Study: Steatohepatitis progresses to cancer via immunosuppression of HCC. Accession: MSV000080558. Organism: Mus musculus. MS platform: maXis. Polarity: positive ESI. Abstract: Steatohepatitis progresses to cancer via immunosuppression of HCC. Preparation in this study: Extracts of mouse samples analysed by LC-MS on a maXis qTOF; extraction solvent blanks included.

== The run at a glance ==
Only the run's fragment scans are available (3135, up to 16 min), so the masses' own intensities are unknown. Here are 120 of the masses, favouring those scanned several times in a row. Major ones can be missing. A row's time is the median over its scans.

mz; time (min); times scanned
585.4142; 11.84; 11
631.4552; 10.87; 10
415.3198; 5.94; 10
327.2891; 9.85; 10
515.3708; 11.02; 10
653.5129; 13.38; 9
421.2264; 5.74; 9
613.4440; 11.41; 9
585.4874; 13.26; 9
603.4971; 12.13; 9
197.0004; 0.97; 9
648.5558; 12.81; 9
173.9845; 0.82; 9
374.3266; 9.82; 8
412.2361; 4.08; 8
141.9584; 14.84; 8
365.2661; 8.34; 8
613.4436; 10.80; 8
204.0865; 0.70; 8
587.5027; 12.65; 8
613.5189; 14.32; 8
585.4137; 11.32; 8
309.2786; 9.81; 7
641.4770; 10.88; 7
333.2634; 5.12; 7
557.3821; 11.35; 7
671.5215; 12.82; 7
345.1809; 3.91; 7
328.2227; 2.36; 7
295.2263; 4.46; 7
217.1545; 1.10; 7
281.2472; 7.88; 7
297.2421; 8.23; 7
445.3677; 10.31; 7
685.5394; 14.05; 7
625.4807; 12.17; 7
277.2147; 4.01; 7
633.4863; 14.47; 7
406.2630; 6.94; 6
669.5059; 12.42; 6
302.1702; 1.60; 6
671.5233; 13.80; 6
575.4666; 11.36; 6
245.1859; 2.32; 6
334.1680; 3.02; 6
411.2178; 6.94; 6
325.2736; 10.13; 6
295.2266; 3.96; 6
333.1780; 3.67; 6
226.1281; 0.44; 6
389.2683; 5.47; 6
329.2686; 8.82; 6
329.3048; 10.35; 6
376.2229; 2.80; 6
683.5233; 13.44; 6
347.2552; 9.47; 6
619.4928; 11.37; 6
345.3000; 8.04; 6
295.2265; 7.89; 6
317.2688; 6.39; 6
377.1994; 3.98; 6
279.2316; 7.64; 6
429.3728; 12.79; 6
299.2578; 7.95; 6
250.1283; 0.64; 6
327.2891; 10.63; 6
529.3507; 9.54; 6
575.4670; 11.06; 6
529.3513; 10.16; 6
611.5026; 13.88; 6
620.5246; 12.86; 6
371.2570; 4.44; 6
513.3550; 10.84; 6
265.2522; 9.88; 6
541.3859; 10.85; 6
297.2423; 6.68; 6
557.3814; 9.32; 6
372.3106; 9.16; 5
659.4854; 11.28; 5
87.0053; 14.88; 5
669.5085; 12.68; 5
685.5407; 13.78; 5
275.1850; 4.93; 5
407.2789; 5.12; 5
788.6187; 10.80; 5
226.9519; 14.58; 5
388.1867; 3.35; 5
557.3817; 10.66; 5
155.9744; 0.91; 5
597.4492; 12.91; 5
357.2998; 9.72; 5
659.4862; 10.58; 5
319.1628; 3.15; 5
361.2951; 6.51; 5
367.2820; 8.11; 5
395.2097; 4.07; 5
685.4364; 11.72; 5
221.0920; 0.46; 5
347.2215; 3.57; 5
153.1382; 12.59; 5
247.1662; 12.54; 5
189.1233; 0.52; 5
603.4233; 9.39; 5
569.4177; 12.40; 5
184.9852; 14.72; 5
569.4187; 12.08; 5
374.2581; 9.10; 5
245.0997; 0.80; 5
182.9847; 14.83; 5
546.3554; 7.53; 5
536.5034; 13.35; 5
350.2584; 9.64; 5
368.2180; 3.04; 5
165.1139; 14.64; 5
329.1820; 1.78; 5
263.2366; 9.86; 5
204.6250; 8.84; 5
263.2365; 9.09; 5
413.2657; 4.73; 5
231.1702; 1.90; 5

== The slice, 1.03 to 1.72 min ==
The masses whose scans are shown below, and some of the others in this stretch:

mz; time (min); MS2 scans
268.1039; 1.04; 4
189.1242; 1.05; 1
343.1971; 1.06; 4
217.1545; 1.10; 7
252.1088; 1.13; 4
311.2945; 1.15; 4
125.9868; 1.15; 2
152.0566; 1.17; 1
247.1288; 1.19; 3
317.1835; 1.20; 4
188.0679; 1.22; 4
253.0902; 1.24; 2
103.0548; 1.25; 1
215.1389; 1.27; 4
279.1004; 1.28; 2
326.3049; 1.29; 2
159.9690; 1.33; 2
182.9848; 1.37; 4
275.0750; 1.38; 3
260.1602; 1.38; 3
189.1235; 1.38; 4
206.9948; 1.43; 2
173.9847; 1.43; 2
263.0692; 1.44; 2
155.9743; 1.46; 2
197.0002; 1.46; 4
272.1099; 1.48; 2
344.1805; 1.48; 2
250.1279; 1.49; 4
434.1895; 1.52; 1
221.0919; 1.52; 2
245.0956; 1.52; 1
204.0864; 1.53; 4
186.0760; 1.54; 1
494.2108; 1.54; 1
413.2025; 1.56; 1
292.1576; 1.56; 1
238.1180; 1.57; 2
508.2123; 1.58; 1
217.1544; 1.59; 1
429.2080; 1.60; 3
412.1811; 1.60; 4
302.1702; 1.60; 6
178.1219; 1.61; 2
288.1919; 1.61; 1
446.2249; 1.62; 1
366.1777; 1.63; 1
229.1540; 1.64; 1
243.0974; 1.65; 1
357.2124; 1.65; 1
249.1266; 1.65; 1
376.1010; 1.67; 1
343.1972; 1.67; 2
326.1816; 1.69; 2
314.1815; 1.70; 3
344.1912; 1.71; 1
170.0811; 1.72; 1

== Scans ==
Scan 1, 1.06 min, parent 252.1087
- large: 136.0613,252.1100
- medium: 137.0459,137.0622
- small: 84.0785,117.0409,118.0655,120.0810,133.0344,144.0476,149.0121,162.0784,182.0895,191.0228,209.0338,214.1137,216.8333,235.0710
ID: [M+H]+ of C10H13N5O3; best candidate, uncertain: Deoxyadenosine, Nc1ncnc2c1ncn2C1CC(O)C(CO)O1. Estimated probability 0.57.
Possible structures for C10H13N5O3 [M+H]+ (probability):
Deoxyadenosine, Nc1ncnc2c1ncn2C1CC(O)C(CO)O1, p=0.57
5'-deoxyadenosine, CC1OC(n2cnc3c(N)ncnc32)C(O)C1O, p=0.04
cordycepin, Nc1ncnc2c1ncn2C1OC(CO)CC1O, p=0.04
something else, p=0.35
Peak formulas, by exact mass:
136.0613 = C5H6N5+ loss of C5H8O3
137.0459 = C5H5N4O+ loss of C5H9NO2
252.1100 = precursor

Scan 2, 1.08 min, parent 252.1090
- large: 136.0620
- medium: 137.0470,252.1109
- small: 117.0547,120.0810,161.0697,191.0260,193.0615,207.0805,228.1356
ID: [M+H]+ of C10H13N5O3; best candidate, uncertain: Deoxyadenosine, Nc1ncnc2c1ncn2C1CC(O)C(CO)O1. Estimated probability 0.52.
Possible structures for C10H13N5O3 [M+H]+ (probability):
Deoxyadenosine, Nc1ncnc2c1ncn2C1CC(O)C(CO)O1, p=0.52
cordycepin, Nc1ncnc2c1ncn2C1OC(CO)CC1O, p=0.10
5'-deoxyadenosine, CC1OC(n2cnc3c(N)ncnc32)C(O)C1O, p=0.07
something else, p=0.31
Peak formulas, by exact mass:
120.0810 = C8H10N+ loss of C2H4N4O3
136.0620 = C5H6N5+ loss of C5H8O3
137.0470 = C7H7NO2+•
252.1109 = precursor

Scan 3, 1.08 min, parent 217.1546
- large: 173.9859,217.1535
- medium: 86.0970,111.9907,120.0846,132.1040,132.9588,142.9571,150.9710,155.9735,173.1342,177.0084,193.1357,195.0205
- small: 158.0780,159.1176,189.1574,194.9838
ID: Composition C10H21N2O3+; not identified further. A better scan would help confirm this. Some main peaks are unassigned, so the spectrum may be mixed.

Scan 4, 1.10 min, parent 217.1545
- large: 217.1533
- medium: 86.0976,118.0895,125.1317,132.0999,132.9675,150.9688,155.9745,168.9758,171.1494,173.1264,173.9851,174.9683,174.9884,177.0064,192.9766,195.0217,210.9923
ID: Precursor loses CH2O2 to 171.1494. By mass alone: 125.1317 C9H17+.

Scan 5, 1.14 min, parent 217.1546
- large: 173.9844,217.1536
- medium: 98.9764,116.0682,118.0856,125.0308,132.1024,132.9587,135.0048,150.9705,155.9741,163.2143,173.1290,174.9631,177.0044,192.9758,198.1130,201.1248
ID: Composition C10H21N2O3+; not identified further. A better scan would help confirm this.

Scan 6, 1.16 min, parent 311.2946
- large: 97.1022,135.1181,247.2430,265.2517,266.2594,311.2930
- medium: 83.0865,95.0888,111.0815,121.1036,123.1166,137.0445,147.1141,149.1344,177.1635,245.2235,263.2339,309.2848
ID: By mass alone: 123.1166 C9H15+, 83.0865 C6H11+.

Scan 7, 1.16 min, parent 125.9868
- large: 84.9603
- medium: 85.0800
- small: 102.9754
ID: Best ion formula, uncertain: C3H6Cl2N+. A better scan would help confirm this. Estimated probability 0.82.
Peak formulas, by exact mass:
84.9603 = CH3Cl2+ loss of C2H3N

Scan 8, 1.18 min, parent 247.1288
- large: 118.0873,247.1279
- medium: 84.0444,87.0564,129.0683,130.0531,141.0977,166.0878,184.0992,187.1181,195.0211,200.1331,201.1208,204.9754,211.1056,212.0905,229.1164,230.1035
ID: Best ion formula, uncertain: C10H19N2O5+.

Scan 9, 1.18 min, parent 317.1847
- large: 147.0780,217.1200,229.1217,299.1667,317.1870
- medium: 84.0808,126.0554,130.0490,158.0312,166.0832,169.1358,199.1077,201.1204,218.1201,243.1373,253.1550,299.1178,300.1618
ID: By mass alone: 126.0554 C6H8NO2+, 84.0808 C5H10N+. Possible markers: 84.0808 (lysine or pipecolate immonium).

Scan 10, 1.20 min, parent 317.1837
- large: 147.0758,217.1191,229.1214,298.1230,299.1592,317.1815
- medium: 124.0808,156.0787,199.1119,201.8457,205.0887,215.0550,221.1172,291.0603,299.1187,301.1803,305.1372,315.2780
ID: Best ion formula, uncertain: C13H25N4O5+. A better scan would help confirm this.

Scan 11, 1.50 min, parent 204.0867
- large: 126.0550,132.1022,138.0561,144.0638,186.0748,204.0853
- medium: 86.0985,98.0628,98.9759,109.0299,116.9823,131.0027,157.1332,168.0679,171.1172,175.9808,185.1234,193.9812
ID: By mass alone: 132.1022 C6H14NO2+.

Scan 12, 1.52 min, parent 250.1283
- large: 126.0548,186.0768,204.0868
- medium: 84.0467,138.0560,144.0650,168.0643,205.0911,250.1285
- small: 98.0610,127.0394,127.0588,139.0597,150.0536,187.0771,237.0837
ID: [M+H]+ of C10H19NO6; best candidate, uncertain: CCOC1OC(CO)C(O)C(O)C1NC(C)=O. Estimated probability 0.62.
Possible structures for C10H19NO6 [M+H]+ (probability):
CCOC1OC(CO)C(O)C(O)C1NC(C)=O, p=0.62
something else, p=0.38
Peak formulas, by exact mass:
126.0548 = C6H8NO2+
138.0560 = C7H8NO2+
144.0650 = C6H10NO3+ loss of C4H10O3
186.0768 = C8H12NO4+
204.0868 = C8H14NO5+ loss of C2H6O
250.1285 = precursor

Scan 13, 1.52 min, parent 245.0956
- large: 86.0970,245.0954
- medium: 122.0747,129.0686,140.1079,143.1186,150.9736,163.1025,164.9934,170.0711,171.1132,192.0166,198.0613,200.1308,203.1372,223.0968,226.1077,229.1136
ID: Best ion formula, uncertain: C10H17N2O3S+.

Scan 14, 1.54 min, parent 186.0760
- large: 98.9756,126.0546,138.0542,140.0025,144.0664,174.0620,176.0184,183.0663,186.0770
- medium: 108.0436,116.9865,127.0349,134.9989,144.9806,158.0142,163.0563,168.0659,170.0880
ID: Ion C8H12NO4+, likely [M+H]+ of C8H11NO4; structure open. Some main peaks are unassigned, so the spectrum may be mixed.

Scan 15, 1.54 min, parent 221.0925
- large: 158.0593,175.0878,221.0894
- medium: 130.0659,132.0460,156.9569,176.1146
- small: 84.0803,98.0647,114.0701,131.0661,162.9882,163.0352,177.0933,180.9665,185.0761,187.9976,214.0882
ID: Precursor loses CH2O2 to 175.0878. By mass alone: 130.0659 C9H8N+, 84.0803 C5H10N+. Possible markers: 130.0659 (indole methylene).

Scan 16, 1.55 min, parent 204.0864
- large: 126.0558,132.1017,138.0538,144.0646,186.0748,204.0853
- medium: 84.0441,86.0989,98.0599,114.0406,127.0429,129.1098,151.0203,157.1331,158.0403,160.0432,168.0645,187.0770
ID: Composition C8H14NO5+; not identified further. A better scan would help confirm this.

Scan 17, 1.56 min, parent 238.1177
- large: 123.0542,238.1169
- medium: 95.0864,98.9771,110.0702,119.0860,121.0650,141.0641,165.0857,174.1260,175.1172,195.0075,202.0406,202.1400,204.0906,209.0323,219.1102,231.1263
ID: By mass alone: 121.0650 C8H9O+, 95.0864 C7H11+.

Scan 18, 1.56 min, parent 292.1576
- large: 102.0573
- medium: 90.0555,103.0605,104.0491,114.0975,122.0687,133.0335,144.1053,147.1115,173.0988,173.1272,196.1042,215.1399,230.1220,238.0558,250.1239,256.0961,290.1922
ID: By mass alone: 104.0491 C7H6N+, 90.0555 C3H8NO2+.

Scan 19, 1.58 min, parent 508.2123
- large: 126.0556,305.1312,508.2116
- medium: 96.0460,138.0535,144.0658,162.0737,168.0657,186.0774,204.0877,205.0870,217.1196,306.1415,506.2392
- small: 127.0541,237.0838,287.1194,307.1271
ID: Ion C20H34N3O12+, likely [M+H]+ of C20H33N3O12; structure open. Estimated probability 0.92.
Possible structures (probability):
(NAG)(MUR)-A, CC(=O)NC1C(OC2C(CO)OC(O)C(N)C2OC(C)C(=O)NC(C)C(=O)O)OC(CO)C(O)C1O as [M+H-H2O]+, p=0.09
CC(=O)NC1C(O)OC(CO)C(O)C1OC(C)C(=O)NC(C)C(=O)NC(CCCC(=O)O)C(=O)O as [M+H]+ (in silico), p=0.05
CC(=O)NC1C(OC2C3COC(O3)C(N)C2OC(C)C(=O)NC(C)C(=O)O)OC(CO)C(O)C1O as [M+H]+ (in silico), p=0.04
(G)(NAM)-A, CC(=O)NC1C(O)OC(CO)C(OC2OC(CO)C(O)C(O)C2N)C1OC(C)C(=O)NC(C)C(=O)O as [M+H-H2O]+, p=0.03
something else, p=0.79
Peak formulas, by exact mass:
126.0556 = C6H8NO2+
127.0541 = C10H7+
144.0658 = C6H10NO3+
168.0657 = C8H10NO3+
204.0877 = C8H14NO5+
205.0870 = C12H13O3+
217.1196 = C9H17N2O4+
508.2116 = precursor

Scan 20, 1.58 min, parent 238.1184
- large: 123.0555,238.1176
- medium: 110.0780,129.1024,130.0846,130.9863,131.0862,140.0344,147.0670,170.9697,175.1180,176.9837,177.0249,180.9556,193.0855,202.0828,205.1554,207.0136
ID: Best ion formula, uncertain: C11H16N3O3+. This spectrum alone may not be enough to confirm it.

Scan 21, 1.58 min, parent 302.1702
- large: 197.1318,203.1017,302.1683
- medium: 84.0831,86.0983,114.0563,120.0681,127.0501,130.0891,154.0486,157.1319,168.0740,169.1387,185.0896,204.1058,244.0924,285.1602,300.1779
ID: By mass alone: 127.0501 C5H7N2O2+.

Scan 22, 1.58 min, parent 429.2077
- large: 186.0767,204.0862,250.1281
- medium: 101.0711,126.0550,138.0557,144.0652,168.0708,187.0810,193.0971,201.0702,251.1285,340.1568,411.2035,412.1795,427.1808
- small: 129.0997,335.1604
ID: Ion C16H33N2O11+, likely [M+NH4]+ of C16H29NO11; structure open. Estimated probability 0.93.
Possible structures for C16H29NO11 [M+NH4]+ (probability):
CCOC1OC(CO)C(O)C(OC2OC(CO)C(O)C(O)C2O)C1NC(C)=O (in silico), p=0.19
something else, p=0.81
Peak formulas, by exact mass:
101.0711 = C4H9N2O+
126.0550 = C6H8NO2+
138.0557 = C7H8NO2+
144.0652 = C6H10NO3+
186.0767 = C8H12NO4+
193.0971 = C10H13N2O2+
204.0862 = C8H14NO5+
250.1281 = C10H20NO6+ loss of C6H13NO5
412.1795 = C16H30NO11+ loss of NH3

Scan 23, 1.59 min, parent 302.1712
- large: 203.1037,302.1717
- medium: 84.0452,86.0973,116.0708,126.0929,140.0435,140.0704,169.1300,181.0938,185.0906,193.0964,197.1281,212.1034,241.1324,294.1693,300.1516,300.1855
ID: Ion C13H24N3O5+, likely [M+H]+ of C13H23N3O5; structure open. Estimated probability 0.83.
Peak formulas, by exact mass:
84.0452 = C4H6NO+
86.0973 = C5H12N+
116.0708 = C5H10NO2+ loss of C8H14N2O3
140.0704 = C7H10NO2+ loss of C6H14N2O3
193.0964 = C10H13N2O2+
197.1281 = C10H17N2O2+ loss of C3H7NO3
203.1037 = C8H15N2O4+ loss of C5H9NO
212.1034 = C9H14N3O3+ loss of C4H10O2
302.1717 = precursor

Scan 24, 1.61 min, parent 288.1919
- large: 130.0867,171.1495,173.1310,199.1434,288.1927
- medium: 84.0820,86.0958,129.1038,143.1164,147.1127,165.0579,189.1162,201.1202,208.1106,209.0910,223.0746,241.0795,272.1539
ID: Best ion formula, uncertain: C13H26N3O4+. A better scan would help confirm this.

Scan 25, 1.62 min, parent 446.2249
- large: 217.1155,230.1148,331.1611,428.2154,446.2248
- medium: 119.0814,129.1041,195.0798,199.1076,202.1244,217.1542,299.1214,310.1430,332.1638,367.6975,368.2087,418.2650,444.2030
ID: Precursor loses H2O to 428.2154. By mass alone: 119.0814 C4H11N2O2+.

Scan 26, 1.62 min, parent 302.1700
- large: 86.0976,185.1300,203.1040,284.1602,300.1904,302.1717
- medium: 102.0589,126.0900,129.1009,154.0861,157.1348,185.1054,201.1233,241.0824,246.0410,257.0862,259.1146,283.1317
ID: Best ion formula, uncertain: C13H24N3O5+. A better scan would help confirm this.

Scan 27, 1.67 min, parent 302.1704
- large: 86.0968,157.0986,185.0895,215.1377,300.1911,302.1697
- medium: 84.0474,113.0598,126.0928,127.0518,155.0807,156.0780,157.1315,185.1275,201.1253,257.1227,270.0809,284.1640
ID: Best ion formula, uncertain: C13H24N3O5+. A better scan would help confirm this.

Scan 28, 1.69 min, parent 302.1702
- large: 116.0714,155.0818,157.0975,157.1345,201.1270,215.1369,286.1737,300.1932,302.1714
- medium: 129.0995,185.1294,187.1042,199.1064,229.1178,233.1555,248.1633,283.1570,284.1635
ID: Best ion formula, uncertain: C13H24N3O5+. A better scan would help confirm this.

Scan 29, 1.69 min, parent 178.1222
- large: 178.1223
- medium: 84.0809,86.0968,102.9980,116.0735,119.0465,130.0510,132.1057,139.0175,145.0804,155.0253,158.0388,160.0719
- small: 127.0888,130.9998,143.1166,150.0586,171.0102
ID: Best ion formula, uncertain: C11H16NO+. A better scan would help confirm this.

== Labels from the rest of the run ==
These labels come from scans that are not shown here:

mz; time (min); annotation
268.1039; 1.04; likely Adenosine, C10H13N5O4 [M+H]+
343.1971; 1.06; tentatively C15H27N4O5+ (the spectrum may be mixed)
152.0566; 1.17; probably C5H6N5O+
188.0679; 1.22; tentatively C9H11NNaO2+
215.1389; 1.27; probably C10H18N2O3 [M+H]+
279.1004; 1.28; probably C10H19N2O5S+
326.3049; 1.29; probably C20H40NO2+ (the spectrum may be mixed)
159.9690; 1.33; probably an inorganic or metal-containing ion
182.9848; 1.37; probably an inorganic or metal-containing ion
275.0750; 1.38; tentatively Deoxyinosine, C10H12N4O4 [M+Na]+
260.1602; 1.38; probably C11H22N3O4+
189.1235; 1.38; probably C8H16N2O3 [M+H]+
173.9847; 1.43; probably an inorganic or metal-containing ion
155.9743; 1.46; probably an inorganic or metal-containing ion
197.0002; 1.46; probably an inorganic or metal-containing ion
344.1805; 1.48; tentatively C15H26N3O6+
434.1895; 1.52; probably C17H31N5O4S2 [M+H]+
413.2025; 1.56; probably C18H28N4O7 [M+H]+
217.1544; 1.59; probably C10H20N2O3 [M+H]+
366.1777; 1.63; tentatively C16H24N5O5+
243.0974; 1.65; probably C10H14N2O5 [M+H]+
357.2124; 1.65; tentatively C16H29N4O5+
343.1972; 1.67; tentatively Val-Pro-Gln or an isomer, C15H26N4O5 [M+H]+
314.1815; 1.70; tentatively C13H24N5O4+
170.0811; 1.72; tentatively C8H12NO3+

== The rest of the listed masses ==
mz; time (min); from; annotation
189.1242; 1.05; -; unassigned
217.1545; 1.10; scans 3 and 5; probably C10H21N2O3+ (the spectrum may be mixed)
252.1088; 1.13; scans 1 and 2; tentatively Deoxyadenosine, C10H13N5O3 [M+H]+
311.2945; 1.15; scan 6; unassigned
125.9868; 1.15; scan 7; tentatively C3H6Cl2N+
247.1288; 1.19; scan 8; tentatively C10H19N2O5+
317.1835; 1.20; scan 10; tentatively C13H25N4O5+
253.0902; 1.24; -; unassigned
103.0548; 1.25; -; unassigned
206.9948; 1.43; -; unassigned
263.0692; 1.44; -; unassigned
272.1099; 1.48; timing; probably [M+Na]+ of the molecule that gives 250.1279 (tentatively CCOC1OC(CO)C(O)C(O)C1NC(C)=O)
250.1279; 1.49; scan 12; tentatively CCOC1OC(CO)C(O)C(O)C1NC(C)=O, C10H19NO6 [M+H]+
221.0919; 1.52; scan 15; unassigned
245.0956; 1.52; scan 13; tentatively C10H17N2O3S+
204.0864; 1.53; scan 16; probably C8H14NO5+
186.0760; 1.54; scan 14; probably C8H11NO4 [M+H]+ (the spectrum may be mixed)
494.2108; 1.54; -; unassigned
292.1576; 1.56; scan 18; unassigned
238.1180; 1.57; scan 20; tentatively C11H16N3O3+
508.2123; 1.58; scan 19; probably C20H33N3O12 [M+H]+
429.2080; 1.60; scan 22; probably C16H29NO11 [M+NH4]+
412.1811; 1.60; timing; probably [M+H]+ of the molecule that gives 429.2080 (C16H29NO11)
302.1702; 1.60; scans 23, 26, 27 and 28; probably C13H23N3O5 [M+H]+
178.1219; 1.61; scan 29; tentatively C11H16NO+
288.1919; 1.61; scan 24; tentatively C13H26N3O4+
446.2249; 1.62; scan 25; unassigned
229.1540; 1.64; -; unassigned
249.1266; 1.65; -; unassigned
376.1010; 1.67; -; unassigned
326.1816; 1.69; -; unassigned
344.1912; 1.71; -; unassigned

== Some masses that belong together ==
- At 1.49 min, 2 masses probably come from one molecule, tentatively CCOC1OC(CO)C(O)C(O)C1NC(C)=O (C10H19NO6): 250.1279 [M+H]+ and 272.1099 [M+Na]+.
- At 1.60 min, 2 masses probably come from one molecule, C16H29NO11: 429.2080 [M+NH4]+ and 412.1811 [M+H]+.